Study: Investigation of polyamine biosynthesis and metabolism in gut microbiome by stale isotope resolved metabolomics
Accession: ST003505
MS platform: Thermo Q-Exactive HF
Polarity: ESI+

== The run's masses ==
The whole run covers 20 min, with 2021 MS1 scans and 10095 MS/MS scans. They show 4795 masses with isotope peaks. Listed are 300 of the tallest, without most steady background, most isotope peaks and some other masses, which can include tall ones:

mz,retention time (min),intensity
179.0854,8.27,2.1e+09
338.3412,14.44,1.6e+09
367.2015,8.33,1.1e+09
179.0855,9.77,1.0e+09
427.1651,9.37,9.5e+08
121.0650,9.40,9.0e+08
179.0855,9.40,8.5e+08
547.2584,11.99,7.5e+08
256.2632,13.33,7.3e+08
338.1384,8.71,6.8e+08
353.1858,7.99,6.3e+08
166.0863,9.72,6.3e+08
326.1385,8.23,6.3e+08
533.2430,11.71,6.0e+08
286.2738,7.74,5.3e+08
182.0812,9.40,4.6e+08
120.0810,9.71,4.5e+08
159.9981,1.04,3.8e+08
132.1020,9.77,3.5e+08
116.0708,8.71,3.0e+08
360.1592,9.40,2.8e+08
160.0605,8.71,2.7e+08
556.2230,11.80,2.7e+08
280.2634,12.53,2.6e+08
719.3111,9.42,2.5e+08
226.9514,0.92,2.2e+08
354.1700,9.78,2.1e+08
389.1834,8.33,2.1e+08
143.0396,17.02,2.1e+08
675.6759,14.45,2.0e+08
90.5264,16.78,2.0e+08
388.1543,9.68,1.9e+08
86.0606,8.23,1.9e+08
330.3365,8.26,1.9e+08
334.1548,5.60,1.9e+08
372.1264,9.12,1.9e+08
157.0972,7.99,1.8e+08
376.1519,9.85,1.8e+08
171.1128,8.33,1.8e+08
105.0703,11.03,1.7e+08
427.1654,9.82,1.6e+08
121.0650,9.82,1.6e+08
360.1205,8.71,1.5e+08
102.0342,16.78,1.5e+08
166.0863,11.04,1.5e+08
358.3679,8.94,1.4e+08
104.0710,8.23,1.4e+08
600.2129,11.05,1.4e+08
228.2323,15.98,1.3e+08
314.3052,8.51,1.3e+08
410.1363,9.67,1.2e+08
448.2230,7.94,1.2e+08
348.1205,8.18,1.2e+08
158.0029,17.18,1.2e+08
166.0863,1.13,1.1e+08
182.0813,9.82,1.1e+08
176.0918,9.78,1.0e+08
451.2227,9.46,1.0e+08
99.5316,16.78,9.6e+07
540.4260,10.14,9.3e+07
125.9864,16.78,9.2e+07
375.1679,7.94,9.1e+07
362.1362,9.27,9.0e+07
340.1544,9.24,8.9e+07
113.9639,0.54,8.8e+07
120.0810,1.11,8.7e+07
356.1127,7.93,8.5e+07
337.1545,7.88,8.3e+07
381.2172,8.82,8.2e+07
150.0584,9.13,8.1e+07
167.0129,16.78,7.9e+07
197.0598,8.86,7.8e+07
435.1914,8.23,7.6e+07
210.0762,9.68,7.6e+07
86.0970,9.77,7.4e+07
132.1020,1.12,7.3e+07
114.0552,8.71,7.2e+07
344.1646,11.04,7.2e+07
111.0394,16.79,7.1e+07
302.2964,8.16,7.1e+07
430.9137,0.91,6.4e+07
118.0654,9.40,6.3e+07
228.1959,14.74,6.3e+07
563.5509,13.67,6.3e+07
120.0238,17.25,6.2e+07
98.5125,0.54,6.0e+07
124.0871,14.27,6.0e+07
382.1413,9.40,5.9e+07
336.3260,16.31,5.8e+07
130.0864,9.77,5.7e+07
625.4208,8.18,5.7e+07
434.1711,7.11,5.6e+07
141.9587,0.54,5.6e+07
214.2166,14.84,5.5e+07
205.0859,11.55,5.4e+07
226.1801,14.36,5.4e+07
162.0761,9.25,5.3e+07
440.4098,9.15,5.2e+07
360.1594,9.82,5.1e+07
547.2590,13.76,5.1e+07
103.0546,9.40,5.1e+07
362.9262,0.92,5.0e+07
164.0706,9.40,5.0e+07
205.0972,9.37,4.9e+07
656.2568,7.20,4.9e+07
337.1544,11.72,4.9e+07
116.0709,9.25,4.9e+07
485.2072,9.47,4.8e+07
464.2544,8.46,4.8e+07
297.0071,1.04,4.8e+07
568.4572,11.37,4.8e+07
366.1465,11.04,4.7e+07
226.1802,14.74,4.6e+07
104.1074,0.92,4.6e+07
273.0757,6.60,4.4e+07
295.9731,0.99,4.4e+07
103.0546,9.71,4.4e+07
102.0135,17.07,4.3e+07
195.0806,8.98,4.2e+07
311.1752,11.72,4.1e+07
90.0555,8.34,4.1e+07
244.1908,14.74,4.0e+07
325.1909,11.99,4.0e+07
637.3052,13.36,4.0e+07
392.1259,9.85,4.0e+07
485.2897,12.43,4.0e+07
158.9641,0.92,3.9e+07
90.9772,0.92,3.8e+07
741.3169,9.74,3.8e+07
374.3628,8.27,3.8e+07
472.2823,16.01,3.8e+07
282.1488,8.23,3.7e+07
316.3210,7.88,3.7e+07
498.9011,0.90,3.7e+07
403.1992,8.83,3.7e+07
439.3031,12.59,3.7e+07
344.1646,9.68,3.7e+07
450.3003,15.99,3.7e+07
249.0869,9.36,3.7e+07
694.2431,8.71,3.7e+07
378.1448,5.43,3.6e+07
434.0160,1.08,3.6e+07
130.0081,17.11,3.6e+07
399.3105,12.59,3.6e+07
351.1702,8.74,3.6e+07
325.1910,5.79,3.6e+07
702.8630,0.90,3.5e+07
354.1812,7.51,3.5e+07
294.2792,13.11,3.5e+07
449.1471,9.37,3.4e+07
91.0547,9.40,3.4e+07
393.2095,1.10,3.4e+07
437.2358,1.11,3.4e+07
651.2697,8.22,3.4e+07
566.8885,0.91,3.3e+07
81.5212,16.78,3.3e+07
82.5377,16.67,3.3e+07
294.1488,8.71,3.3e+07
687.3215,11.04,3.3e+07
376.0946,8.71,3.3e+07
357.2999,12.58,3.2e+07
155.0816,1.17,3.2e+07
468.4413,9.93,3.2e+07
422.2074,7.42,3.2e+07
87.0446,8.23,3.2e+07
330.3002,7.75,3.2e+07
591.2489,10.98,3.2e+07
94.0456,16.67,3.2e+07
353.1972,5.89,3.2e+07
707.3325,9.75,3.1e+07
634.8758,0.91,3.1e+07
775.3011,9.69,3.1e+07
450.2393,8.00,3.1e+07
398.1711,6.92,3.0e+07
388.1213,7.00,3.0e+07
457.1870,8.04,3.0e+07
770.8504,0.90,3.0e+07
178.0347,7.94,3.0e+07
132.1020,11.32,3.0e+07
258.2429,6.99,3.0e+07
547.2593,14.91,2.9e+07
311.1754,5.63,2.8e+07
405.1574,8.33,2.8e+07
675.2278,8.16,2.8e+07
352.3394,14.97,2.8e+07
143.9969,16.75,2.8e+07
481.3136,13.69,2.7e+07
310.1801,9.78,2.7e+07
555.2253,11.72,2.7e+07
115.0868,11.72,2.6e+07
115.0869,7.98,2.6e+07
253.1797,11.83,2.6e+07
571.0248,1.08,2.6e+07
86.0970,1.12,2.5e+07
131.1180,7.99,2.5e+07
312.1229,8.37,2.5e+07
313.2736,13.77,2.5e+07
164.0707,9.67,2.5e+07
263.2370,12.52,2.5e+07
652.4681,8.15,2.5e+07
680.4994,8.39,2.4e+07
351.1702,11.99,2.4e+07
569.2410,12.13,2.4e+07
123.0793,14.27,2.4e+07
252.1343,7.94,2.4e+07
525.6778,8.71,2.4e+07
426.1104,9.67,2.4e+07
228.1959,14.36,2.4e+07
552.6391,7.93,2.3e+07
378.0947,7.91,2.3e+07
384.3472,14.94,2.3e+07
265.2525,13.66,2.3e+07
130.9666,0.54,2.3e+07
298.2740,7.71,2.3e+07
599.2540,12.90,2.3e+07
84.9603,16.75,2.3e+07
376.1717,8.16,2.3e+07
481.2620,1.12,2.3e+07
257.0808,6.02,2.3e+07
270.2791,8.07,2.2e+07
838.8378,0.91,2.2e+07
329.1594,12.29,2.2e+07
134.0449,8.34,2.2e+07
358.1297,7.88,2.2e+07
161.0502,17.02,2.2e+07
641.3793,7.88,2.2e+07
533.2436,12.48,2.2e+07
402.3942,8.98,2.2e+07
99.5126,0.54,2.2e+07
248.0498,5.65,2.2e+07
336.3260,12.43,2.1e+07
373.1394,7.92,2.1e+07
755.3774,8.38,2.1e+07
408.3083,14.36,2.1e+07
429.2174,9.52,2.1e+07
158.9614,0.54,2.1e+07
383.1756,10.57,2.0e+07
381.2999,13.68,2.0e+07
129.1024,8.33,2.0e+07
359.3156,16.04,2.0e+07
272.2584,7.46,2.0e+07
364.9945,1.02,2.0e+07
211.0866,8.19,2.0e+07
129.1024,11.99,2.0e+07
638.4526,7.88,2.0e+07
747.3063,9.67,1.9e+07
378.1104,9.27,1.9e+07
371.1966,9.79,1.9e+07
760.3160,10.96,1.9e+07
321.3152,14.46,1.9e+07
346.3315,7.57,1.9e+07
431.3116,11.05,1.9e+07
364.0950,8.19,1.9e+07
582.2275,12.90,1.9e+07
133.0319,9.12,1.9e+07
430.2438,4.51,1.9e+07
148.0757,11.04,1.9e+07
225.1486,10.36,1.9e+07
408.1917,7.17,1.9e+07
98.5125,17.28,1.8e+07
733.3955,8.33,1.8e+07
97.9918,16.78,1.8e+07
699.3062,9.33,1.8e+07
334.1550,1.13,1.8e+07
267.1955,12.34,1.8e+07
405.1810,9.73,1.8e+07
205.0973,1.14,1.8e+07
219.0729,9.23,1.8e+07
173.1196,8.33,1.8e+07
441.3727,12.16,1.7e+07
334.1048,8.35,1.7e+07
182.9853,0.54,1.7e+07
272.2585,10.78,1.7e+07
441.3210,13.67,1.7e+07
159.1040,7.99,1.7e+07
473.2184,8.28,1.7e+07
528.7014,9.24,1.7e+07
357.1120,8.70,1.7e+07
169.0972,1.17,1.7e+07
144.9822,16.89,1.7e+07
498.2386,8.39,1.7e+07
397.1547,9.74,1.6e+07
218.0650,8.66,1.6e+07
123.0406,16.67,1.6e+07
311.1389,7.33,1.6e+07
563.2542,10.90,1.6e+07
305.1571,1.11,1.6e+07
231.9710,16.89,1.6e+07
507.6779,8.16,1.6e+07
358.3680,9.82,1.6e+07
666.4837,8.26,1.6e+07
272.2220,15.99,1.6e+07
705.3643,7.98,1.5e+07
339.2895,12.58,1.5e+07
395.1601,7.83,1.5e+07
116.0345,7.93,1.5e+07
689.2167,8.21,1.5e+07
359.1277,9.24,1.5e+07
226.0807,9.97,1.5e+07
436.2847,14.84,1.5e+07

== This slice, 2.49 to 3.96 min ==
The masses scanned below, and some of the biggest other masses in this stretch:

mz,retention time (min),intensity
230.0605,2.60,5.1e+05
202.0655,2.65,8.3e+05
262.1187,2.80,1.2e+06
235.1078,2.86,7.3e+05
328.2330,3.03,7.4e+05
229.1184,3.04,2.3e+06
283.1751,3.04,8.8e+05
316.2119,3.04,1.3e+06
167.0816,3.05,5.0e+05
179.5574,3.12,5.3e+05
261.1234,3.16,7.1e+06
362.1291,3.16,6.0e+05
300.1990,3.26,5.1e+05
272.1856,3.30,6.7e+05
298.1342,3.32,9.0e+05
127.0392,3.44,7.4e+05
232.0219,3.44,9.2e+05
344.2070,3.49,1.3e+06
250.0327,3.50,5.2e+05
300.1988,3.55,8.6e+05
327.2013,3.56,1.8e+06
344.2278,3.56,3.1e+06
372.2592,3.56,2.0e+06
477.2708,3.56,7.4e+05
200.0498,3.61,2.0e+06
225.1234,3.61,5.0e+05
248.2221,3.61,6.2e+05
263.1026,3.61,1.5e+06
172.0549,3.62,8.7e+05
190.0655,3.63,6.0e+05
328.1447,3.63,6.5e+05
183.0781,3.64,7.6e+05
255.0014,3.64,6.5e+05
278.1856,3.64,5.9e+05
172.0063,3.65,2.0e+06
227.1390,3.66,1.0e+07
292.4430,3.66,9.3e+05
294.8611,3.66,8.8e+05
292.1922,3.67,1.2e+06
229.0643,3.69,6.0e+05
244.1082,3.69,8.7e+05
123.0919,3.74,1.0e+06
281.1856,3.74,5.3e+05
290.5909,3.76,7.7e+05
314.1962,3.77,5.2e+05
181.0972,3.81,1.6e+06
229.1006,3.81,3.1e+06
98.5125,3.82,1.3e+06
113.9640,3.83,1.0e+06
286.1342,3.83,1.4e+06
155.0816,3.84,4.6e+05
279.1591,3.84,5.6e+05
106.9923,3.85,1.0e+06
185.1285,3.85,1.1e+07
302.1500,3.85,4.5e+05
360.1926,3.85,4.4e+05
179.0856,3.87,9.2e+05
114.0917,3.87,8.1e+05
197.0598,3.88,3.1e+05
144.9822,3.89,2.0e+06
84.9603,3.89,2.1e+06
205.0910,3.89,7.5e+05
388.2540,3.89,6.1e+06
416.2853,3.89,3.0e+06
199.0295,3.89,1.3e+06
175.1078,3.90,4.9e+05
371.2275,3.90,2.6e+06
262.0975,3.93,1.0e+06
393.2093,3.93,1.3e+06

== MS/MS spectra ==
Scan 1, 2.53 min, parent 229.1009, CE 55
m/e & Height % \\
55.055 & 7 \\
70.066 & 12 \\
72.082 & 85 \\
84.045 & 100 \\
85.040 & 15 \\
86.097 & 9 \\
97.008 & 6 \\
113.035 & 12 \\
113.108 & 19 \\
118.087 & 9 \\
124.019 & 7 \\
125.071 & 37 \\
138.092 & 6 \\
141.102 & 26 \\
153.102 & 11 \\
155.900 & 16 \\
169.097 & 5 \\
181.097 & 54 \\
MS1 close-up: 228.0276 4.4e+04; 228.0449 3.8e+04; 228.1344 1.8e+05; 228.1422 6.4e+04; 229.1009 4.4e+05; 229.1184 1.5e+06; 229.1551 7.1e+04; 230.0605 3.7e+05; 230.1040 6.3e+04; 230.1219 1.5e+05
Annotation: Ion formula probably C10H17N2O2S+. This spectrum alone may not be enough to confirm it. (p = 0.69) The spectrum may be mixed.
Possible structures for C10H16N2O2S [M+H]+ (probability): 0.21 cyclo(methionylpropyl), CSCCC1NC(=O)C2CCCN2C1=O | 0.79 something else
Annotated peaks: 55.055 = C4H7+ | 70.066 = C4H8N+ | 72.082 = C4H10N+ | 84.045 = C4H6NO+ | 85.040 = C3H5N2O+ | 86.097 = C5H12N+ | 113.035 = C4H5N2O2+ | 113.108 = C6H13N2+ | 118.087 = C5H12NO2+ | 125.071 = C6H9N2O+ | 138.092 = C8H12NO+ (C2H5NOS lost) | 141.102 = C7H13N2O+ (C3H4OS lost) | 153.102 = C8H13N2O+ (C2H4OS lost) | 169.097 = C8H13N2O2+ (C2H4S lost) | 181.097 = C9H13N2O2+ (CH4S lost)

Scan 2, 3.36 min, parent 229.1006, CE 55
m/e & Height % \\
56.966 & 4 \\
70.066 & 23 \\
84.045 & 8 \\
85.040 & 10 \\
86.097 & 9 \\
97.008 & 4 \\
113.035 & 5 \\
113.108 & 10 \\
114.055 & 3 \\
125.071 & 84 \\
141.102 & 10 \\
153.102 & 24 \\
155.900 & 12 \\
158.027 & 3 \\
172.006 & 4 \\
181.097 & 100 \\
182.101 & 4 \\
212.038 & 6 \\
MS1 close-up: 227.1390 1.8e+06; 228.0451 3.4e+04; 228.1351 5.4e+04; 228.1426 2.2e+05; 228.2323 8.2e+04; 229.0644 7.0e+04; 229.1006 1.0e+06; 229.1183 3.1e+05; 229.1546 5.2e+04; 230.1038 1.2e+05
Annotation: Ion formula probably C10H17N2O2S+. (p = 0.59).
Possible structures for C10H16N2O2S [M+H]+ (probability): 0.22 cyclo(methionylpropyl), CSCCC1NC(=O)C2CCCN2C1=O | 0.78 something else
Annotated peaks: 70.066 = C4H8N+ | 84.045 = C4H6NO+ | 85.040 = C3H5N2O+ | 86.097 = C5H12N+ | 113.035 = C4H5N2O2+ | 113.108 = C6H13N2+ | 125.071 = C6H9N2O+ | 141.102 = C7H13N2O+ (C3H4OS lost) | 153.102 = C8H13N2O+ (C2H4OS lost) | 181.097 = C9H13N2O2+ (CH4S lost)

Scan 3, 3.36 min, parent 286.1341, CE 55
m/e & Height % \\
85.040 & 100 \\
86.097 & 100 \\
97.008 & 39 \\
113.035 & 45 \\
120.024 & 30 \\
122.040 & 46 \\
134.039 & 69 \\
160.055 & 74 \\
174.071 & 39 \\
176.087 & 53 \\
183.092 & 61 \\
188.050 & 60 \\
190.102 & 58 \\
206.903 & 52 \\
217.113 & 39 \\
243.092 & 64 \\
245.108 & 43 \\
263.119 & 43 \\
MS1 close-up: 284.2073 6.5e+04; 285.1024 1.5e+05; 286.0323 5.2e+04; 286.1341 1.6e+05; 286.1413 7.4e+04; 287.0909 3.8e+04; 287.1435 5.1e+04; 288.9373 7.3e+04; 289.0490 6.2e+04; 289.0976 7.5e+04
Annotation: Small ions: 113.035 C4H5N2O2+, 86.097 C5H12N+, 85.040 C3H5N2O+. Often a marker: 86.097 (leucine or isoleucine immonium); isomers are possible. Formula: undetermined. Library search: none.

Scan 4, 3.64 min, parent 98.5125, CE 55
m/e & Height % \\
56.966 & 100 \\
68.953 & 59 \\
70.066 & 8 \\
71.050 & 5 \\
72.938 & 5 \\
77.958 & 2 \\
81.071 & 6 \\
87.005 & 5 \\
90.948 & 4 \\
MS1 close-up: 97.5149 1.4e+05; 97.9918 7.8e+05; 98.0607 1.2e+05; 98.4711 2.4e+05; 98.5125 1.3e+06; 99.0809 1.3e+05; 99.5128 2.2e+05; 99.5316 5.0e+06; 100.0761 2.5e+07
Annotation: Formula: undetermined. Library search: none. The spectrum may be mixed.

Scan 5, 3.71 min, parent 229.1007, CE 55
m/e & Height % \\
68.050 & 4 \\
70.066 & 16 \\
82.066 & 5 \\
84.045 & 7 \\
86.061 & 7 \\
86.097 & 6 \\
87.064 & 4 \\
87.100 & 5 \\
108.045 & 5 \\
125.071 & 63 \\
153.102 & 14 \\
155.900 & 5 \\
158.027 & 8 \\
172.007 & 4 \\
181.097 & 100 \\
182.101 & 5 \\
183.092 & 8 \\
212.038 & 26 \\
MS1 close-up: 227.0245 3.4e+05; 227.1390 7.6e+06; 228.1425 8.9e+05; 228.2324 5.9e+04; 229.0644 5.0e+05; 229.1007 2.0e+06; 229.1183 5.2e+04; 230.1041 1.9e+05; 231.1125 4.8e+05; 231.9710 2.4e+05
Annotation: [M+H]+ of C10H16N2O2S; a weak lead is cyclo(methionylpropyl), CSCCC1NC(=O)C2CCCN2C1=O or something close to it. (p = 0.56).
Annotated peaks: 68.050 = C4H6N+ | 70.066 = C4H8N+ | 82.066 = C5H8N+ | 84.045 = C4H6NO+ | 86.061 = C4H8NO+ | 86.097 = C5H12N+ | 108.045 = C6H6NO+ | 125.071 = C6H9N2O+ | 153.102 = C8H13N2O+ (C2H4OS lost) | 158.027 = C6H8NO2S+ (C4H9N lost) | 181.097 = C9H13N2O2+ (CH4S lost)

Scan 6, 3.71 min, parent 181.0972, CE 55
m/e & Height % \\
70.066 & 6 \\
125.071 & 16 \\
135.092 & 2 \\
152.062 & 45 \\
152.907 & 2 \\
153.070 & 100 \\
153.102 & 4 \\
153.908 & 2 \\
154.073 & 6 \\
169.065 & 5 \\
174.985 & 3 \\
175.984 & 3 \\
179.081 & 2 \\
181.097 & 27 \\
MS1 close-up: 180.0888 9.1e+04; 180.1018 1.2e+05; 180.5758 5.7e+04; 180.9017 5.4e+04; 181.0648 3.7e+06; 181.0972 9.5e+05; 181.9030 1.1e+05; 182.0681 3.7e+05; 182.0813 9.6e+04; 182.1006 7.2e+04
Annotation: Comes out with scan 5, whose fragments include this mass, so it may be a piece broken off in the ion source. From this scan alone: The ion is C9H13N2O2+. Possibly formed in the source. Much of the strong signal is not assigned to this ion. The spectrum may be mixed.

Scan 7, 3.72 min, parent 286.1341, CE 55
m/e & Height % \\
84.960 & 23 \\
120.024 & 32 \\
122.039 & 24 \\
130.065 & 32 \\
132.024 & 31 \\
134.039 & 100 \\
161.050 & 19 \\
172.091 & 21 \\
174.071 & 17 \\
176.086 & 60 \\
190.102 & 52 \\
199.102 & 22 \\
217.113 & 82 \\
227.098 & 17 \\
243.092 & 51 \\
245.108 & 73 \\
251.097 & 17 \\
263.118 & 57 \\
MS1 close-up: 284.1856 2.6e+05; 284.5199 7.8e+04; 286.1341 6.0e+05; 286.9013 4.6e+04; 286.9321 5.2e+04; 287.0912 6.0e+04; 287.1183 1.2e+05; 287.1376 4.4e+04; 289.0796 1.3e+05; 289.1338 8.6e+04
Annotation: Losses from the precursor: H2O + NH3 to 251.097. Small ions: 130.065 C9H8N+. Often a marker: 130.065 (indole methylene); isomers are possible. Formula: undetermined. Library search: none.

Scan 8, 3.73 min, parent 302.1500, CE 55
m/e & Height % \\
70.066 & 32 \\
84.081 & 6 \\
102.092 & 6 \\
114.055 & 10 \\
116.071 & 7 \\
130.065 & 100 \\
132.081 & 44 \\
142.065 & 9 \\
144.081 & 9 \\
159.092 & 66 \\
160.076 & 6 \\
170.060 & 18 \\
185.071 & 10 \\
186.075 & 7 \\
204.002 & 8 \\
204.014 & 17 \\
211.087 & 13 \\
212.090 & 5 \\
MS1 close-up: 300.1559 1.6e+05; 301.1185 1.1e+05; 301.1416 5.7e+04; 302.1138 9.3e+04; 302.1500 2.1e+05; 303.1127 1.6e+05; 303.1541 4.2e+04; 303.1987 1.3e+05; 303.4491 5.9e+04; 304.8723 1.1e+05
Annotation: [M+H]+ of C16H19N3O3; a weak lead is trp-pro, NC(Cc1c[nH]c2ccccc12)C(=O)N1CCCC1C(=O)O or something close to it. (p = 0.60).
Annotated peaks: 70.066 = C4H8N+ | 84.081 = C5H10N+ | 102.092 = C5H12NO+ | 114.055 = C5H8NO2+ | 116.071 = C5H10NO2+ | 130.065 = C9H8N+ | 132.081 = C9H10N+ | 142.065 = C10H8N+ | 144.081 = C10H10N+ | 159.092 = C10H11N2+ | 160.076 = C10H10NO+ | 170.060 = C11H8NO+ | 185.071 = C11H9N2O+

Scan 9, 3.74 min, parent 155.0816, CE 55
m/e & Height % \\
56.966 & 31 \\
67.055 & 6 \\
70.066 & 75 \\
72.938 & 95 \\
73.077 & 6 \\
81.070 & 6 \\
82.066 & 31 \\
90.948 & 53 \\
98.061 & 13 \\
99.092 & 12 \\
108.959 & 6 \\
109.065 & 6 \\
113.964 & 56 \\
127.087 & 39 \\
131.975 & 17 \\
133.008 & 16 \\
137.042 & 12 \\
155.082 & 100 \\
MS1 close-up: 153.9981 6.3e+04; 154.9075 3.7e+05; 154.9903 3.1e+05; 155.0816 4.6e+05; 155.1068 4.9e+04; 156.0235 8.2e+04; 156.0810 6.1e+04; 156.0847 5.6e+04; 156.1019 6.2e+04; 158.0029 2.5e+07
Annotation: The ion is C7H11N2O2+. The spectrum may be mixed.

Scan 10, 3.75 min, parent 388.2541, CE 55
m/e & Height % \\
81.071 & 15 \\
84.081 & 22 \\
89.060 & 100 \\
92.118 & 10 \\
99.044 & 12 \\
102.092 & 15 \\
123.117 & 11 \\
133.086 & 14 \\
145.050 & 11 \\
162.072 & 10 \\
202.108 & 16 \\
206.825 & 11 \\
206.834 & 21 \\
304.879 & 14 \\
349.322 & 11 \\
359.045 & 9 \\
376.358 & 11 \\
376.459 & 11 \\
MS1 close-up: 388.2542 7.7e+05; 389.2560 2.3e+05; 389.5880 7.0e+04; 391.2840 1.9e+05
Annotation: Ion formula probably C16H38NO9+. (p = 0.77).
Annotated peaks: 81.071 = C6H9+ | 89.060 = C4H9O2+ | 99.044 = C5H7O2+ | 123.117 = C9H15+ | 133.086 = C6H13O3+ | 145.050 = C6H9O4+ | 202.108 = C9H16NO4+

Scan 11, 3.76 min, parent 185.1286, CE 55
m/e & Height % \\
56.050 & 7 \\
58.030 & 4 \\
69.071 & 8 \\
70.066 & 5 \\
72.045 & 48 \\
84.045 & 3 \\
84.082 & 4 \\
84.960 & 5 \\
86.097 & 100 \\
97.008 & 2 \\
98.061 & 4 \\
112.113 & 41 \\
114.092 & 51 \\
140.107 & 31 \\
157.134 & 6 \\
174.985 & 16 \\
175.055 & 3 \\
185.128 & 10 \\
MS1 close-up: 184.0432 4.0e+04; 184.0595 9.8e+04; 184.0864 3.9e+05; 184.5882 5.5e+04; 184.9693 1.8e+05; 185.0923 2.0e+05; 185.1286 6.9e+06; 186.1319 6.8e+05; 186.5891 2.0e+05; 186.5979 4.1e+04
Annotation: The ion is C9H17N2O2+. (p = 0.98).
Possible structures for C9H16N2O2 [M+H]+ (probability): 0.18 3-methyl-6-(2-methylpropyl)piperazine-2,5-dione, CC(C)CC1NC(=O)C(C)NC1=O | 0.82 something else
Annotated peaks: 56.050 = C3H6N+ | 58.030 = C2H4NO+ | 69.071 = C5H9+ | 70.066 = C4H8N+ | 72.045 = C3H6NO+ | 86.097 = C5H12N+ (C4H5NO2 lost) | 98.061 = C5H8NO+ (C4H9NO lost) | 112.113 = C7H14N+ (C2H3NO2 lost) | 114.092 = C6H12NO+ (C3H5NO lost) | 140.107 = C8H14NO+ (CH3NO lost) | 157.134 = C8H17N2O+ (CO lost) | 185.128 = C9H17N2O2+ (precursor)

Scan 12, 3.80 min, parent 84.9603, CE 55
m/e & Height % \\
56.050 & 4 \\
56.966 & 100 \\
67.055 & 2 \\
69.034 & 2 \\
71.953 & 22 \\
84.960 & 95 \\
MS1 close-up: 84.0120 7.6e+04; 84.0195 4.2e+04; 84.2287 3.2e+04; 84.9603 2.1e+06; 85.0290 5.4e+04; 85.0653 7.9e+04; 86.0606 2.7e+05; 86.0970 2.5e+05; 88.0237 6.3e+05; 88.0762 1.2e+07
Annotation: Reads as inorganic or metal-containing ion. (p = 0.80)

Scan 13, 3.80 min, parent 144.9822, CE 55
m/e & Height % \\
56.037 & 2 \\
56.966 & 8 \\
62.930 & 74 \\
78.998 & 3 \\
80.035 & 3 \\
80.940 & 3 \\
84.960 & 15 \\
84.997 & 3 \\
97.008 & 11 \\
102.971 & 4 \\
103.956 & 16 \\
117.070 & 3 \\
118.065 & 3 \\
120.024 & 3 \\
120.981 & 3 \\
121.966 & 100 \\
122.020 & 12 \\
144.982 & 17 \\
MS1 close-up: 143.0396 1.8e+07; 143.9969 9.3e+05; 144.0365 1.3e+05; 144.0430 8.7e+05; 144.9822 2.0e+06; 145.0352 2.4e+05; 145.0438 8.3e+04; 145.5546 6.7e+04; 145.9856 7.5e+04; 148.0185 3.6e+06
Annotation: Reads as inorganic or metal-containing ion. (p = 0.80)

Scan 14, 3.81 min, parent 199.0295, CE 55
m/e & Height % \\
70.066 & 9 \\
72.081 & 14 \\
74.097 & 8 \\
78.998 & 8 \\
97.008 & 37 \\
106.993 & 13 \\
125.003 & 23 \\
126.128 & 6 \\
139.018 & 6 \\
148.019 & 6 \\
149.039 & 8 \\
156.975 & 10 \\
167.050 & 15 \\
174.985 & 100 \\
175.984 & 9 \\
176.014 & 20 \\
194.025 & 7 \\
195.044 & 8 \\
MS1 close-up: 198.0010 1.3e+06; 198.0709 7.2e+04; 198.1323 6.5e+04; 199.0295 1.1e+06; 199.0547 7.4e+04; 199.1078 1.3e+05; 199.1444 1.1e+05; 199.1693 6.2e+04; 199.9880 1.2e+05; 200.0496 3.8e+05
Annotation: Formula: undetermined. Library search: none.

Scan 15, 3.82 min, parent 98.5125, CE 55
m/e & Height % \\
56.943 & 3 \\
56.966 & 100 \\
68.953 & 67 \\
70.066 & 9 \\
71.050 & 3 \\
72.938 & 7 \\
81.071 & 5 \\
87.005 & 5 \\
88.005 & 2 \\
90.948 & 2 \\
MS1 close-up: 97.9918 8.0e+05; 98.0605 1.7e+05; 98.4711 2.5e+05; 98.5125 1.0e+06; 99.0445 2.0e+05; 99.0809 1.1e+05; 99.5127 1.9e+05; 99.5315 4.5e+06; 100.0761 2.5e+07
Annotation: Formula: undetermined. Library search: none. The spectrum may be mixed.

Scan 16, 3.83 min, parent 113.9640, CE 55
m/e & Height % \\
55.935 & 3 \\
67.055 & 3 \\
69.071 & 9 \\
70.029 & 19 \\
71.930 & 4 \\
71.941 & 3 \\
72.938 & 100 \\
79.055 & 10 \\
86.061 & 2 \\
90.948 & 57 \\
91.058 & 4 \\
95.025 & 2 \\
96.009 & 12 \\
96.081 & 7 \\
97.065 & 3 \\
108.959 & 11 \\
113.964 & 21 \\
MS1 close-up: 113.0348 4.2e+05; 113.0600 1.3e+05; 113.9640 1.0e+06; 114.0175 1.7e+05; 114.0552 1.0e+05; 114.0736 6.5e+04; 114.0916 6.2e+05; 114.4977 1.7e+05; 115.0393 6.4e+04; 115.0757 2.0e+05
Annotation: Likely iron adduct ion: FeC2H4NO+. (p = 0.97) The spectrum may be mixed.

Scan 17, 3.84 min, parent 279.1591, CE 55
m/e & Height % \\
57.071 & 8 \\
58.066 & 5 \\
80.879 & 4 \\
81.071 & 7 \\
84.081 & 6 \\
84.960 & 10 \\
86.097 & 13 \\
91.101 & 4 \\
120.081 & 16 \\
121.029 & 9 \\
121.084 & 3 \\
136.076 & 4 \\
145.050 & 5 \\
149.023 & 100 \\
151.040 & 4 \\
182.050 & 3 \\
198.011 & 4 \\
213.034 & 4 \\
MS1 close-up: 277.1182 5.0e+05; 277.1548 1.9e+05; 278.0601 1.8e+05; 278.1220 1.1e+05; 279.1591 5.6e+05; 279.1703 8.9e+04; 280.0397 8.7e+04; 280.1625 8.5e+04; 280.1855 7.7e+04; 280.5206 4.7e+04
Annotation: Small ions: 121.029 C7H5O2+, 120.081 C8H10N+, 86.097 C5H12N+, 84.081 C5H10N+, 81.071 C6H9+. Often a marker: 120.081 (phenylalanine immonium); isomers are possible. Formula: undetermined. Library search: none.

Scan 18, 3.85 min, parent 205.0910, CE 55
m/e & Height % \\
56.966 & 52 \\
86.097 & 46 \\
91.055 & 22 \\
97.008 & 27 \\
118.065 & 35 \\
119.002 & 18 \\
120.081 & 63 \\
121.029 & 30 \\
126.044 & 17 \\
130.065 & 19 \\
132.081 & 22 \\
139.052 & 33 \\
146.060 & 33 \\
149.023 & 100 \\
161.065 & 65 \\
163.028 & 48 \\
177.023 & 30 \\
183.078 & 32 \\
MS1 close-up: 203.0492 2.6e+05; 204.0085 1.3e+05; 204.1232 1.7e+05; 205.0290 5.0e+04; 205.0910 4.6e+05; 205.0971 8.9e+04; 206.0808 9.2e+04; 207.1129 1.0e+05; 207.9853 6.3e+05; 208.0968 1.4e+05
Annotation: Small ions: 130.065 C9H8N+. Often a marker: 130.065 (indole methylene); isomers are possible. Formula: undetermined. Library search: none.

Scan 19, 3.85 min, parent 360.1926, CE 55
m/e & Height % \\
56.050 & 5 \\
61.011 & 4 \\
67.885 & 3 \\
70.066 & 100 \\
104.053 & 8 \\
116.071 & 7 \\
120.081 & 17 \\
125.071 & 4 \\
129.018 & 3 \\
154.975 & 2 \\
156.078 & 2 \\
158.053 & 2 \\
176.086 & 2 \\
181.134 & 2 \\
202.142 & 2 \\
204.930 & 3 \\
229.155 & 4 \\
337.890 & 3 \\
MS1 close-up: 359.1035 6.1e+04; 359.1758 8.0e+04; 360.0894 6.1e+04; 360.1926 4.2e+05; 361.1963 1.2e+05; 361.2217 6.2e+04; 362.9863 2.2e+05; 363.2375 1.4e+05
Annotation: C19H26N3O4+; most likely C19H25N3O4 as [M+H]+. No structure assigned. This scan alone may not settle the call. (p = 0.87).
Possible structures for C19H25N3O4 [M+H]+ (probability): 0.40 Phe-Pro-Pro, NC(Cc1ccccc1)C(=O)N1CCCC1C(=O)N1CCCC1C(=O)O | 0.60 something else
Annotated peaks: 56.050 = C3H6N+ | 70.066 = C4H8N+ | 116.071 = C5H10NO2+ | 120.081 = C8H10N+

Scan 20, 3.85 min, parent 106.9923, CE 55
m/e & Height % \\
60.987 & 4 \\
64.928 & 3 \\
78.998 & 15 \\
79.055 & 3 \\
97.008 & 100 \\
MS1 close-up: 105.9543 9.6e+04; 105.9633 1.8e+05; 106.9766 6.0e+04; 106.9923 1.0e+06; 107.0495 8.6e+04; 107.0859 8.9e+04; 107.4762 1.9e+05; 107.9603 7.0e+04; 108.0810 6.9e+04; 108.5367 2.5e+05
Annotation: Likely aluminium adduct ion: AlCH4O4+. (p = 0.80)

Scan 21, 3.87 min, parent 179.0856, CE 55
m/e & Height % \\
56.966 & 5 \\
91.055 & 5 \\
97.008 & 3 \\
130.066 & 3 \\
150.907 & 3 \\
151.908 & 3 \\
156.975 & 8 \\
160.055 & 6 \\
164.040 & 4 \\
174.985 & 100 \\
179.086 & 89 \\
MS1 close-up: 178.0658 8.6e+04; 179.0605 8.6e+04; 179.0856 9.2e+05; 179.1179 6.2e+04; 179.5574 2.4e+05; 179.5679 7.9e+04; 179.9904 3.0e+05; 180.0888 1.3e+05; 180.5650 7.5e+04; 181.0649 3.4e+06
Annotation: The ion is C14H11+. Possibly formed in the source.

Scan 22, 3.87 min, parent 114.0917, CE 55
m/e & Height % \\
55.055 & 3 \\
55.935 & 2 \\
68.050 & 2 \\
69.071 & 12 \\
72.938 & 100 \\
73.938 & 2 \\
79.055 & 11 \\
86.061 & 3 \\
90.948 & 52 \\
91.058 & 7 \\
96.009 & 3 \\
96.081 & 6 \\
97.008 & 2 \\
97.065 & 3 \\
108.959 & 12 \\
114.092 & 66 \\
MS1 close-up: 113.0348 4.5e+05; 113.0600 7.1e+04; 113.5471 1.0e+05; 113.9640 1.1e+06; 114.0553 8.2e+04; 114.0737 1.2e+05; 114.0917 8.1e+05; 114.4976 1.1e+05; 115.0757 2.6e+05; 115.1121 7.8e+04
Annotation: Ion formula probably C6H12NO+. Much of the strong signal is not assigned to this ion. The spectrum may be mixed.

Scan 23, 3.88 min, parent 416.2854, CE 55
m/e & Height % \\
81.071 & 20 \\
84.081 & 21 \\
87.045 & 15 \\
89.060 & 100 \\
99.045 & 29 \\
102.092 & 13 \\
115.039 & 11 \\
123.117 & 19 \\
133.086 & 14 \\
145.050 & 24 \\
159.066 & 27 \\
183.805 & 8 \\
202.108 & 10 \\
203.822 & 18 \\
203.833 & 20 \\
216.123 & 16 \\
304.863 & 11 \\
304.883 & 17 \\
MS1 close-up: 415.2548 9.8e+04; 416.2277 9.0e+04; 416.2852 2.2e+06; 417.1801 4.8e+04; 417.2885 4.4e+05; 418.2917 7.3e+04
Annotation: Ion formula probably C18H42NO9+. This scan alone may not settle the call. (p = 0.75).
Annotated peaks: 81.071 = C6H9+ | 87.045 = C4H7O2+ | 89.060 = C4H9O2+ | 99.045 = C5H7O2+ | 115.039 = C5H7O3+ | 123.117 = C9H15+ | 133.086 = C6H13O3+ | 145.050 = C6H9O4+ | 159.066 = C7H11O4+ | 202.108 = C9H16NO4+ | 216.123 = C10H18NO4+

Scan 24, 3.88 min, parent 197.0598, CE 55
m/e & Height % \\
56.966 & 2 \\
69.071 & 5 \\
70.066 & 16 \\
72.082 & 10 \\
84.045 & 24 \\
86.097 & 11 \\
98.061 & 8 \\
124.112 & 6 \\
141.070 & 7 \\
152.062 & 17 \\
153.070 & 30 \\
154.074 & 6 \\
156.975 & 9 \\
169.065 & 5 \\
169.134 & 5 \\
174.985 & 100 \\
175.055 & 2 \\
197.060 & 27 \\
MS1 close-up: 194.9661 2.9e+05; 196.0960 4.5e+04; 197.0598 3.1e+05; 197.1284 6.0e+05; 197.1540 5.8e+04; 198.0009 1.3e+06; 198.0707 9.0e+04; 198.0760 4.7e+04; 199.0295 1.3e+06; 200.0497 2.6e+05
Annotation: Small ions: 72.082 C4H10N+, 70.066 C4H8N+. Often a marker: 70.066 (proline immonium); isomers are possible. Formula: undetermined. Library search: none. The spectrum may be mixed.

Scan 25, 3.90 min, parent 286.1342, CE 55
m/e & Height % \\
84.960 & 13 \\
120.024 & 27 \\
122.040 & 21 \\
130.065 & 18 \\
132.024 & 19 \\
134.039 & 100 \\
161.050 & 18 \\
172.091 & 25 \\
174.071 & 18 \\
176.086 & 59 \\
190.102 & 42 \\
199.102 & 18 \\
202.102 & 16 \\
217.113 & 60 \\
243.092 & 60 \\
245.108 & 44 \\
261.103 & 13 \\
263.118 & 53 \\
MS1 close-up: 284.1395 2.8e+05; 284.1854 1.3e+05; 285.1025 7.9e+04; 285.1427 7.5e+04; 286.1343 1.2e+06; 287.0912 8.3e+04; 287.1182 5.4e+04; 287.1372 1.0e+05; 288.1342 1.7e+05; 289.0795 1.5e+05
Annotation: Small ions: 130.065 C9H8N+. Often a marker: 130.065 (indole methylene); isomers are possible. Formula: undetermined. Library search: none.

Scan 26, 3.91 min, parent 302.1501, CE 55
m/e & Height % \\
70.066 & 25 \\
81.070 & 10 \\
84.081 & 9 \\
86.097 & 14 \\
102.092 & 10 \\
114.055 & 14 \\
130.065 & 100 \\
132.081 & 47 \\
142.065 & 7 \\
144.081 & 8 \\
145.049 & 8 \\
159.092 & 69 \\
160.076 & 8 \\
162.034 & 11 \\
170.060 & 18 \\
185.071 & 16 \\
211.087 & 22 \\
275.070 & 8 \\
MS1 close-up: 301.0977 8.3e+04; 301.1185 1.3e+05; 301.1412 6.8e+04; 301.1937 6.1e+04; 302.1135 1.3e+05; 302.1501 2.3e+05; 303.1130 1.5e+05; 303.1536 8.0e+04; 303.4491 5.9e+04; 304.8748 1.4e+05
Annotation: [M+H]+ of C16H19N3O3; a weak lead is trp-pro, NC(Cc1c[nH]c2ccccc12)C(=O)N1CCCC1C(=O)O or something close to it. (p = 0.59).
Annotated peaks: 70.066 = C4H8N+ | 81.070 = C6H9+ | 84.081 = C5H10N+ | 86.097 = C5H12N+ | 102.092 = C5H12NO+ | 114.055 = C5H8NO2+ | 130.065 = C9H8N+ | 132.081 = C9H10N+ | 142.065 = C10H8N+ | 144.081 = C10H10N+ | 159.092 = C10H11N2+ | 160.076 = C10H10NO+ | 170.060 = C11H8NO+ | 185.071 = C11H9N2O+ | 211.087 = C13H11N2O+ (C3H9NO2 lost)

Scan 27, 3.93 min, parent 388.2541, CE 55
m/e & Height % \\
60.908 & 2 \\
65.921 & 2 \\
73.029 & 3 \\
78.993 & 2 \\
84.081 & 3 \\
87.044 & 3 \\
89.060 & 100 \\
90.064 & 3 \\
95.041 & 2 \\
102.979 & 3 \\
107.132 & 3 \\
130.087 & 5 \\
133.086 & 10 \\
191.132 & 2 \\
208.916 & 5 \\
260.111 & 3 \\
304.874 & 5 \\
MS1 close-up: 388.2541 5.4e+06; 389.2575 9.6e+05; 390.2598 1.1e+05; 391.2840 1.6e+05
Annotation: Likely Octaethylene glycol, OCCOCCOCCOCCOCCOCCOCCOCCO (C16H34O9, [M+NH4]+). (p = 0.86).
Possible structures for C16H34O9 [M+NH4]+ (probability): 0.86 Octaethylene glycol, OCCOCCOCCOCCOCCOCCOCCOCCO | 0.14 something else
Annotated peaks: 89.060 = C4H9O2+ (*CCOCCO) | 133.086 = C6H13O3+ (*CCOCCOCCO)

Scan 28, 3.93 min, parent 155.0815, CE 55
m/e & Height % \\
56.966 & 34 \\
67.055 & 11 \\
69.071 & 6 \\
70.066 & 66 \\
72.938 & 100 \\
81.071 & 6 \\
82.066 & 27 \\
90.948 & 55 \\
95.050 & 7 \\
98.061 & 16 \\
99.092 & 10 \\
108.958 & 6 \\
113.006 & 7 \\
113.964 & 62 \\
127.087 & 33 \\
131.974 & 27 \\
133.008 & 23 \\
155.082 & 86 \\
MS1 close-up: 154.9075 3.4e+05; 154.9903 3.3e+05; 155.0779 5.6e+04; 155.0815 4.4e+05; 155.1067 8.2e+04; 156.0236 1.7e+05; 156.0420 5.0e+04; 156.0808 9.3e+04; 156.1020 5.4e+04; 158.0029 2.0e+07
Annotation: The ion is C7H11N2O2+. The spectrum may be mixed.

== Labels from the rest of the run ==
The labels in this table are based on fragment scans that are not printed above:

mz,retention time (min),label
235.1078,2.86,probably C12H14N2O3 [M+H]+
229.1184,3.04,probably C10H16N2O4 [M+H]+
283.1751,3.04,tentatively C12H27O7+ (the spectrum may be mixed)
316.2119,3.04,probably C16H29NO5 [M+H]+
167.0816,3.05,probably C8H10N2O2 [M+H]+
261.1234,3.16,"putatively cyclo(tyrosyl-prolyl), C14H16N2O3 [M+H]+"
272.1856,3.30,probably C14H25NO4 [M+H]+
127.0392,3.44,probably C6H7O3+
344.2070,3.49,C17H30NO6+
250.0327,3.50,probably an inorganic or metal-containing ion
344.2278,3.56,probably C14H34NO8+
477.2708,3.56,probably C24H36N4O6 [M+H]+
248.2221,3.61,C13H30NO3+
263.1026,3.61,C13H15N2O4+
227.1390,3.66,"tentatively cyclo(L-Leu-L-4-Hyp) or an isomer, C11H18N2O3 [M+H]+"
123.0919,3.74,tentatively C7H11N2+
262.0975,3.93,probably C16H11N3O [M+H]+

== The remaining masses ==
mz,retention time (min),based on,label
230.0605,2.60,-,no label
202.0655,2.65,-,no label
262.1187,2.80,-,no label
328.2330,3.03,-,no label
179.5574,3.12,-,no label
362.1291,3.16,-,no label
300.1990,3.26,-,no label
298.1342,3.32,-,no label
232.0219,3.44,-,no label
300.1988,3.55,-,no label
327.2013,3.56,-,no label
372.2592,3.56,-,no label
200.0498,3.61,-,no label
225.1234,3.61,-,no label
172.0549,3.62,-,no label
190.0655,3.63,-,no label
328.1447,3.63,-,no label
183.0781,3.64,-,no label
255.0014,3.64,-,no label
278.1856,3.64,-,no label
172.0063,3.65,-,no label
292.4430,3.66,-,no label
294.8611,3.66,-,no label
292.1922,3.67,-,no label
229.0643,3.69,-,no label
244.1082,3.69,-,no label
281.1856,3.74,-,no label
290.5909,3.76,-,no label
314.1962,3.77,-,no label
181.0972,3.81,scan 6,probably C9H13N2O2+ (the spectrum may be mixed)
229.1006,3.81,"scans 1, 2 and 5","tentatively cyclo(methionylpropyl) or an isomer, C10H16N2O2S [M+H]+"
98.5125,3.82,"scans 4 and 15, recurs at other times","no label (perhaps background, or a peak's tail)"
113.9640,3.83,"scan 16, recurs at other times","probably an iron adduct ion (perhaps background, or a peak's tail)"
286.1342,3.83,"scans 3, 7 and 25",no label
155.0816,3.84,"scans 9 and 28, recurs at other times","probably C7H11N2O2+ (the spectrum may be mixed) (perhaps background, or a peak's tail)"
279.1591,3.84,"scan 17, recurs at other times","no label (perhaps background, or a peak's tail)"
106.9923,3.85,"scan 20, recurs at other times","probably an aluminium adduct ion (perhaps background, or a peak's tail)"
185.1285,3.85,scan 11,C9H17N2O2+
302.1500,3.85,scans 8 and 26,"tentatively trp-pro or an isomer, C16H19N3O3 [M+H]+"
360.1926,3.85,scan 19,probably C19H25N3O4 [M+H]+
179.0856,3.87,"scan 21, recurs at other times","probably C14H11+ (perhaps background, or a peak's tail)"
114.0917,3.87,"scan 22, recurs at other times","tentatively C6H12NO+ (the spectrum may be mixed) (perhaps background, or a peak's tail)"
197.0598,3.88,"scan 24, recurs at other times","no label (perhaps background, or a peak's tail)"
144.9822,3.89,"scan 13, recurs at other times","probably an inorganic or metal-containing ion (perhaps background, or a peak's tail)"
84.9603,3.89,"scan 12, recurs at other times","probably an inorganic or metal-containing ion (perhaps background, or a peak's tail)"
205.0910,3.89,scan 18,no label
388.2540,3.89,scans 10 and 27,"likely Octaethylene glycol, C16H34O9 [M+NH4]+, usually a lab contaminant"
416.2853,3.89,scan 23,tentatively C18H42NO9+
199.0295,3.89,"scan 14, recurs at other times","no label (perhaps background, or a peak's tail)"
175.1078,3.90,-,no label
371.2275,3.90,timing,"probably [M+H]+ of the molecule that gives 388.2540 (likely Octaethylene glycol), usually a lab contaminant"
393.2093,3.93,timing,"probably [M+Na]+ of the molecule that gives 388.2540 (likely Octaethylene glycol), usually a lab contaminant"

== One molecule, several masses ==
- At 3.89 min, 3 masses probably come from one molecule, likely Octaethylene glycol (C16H34O9), usually a lab contaminant: 388.2540 [M+NH4]+, 371.2275 [M+H]+ and 393.2093 [M+Na]+.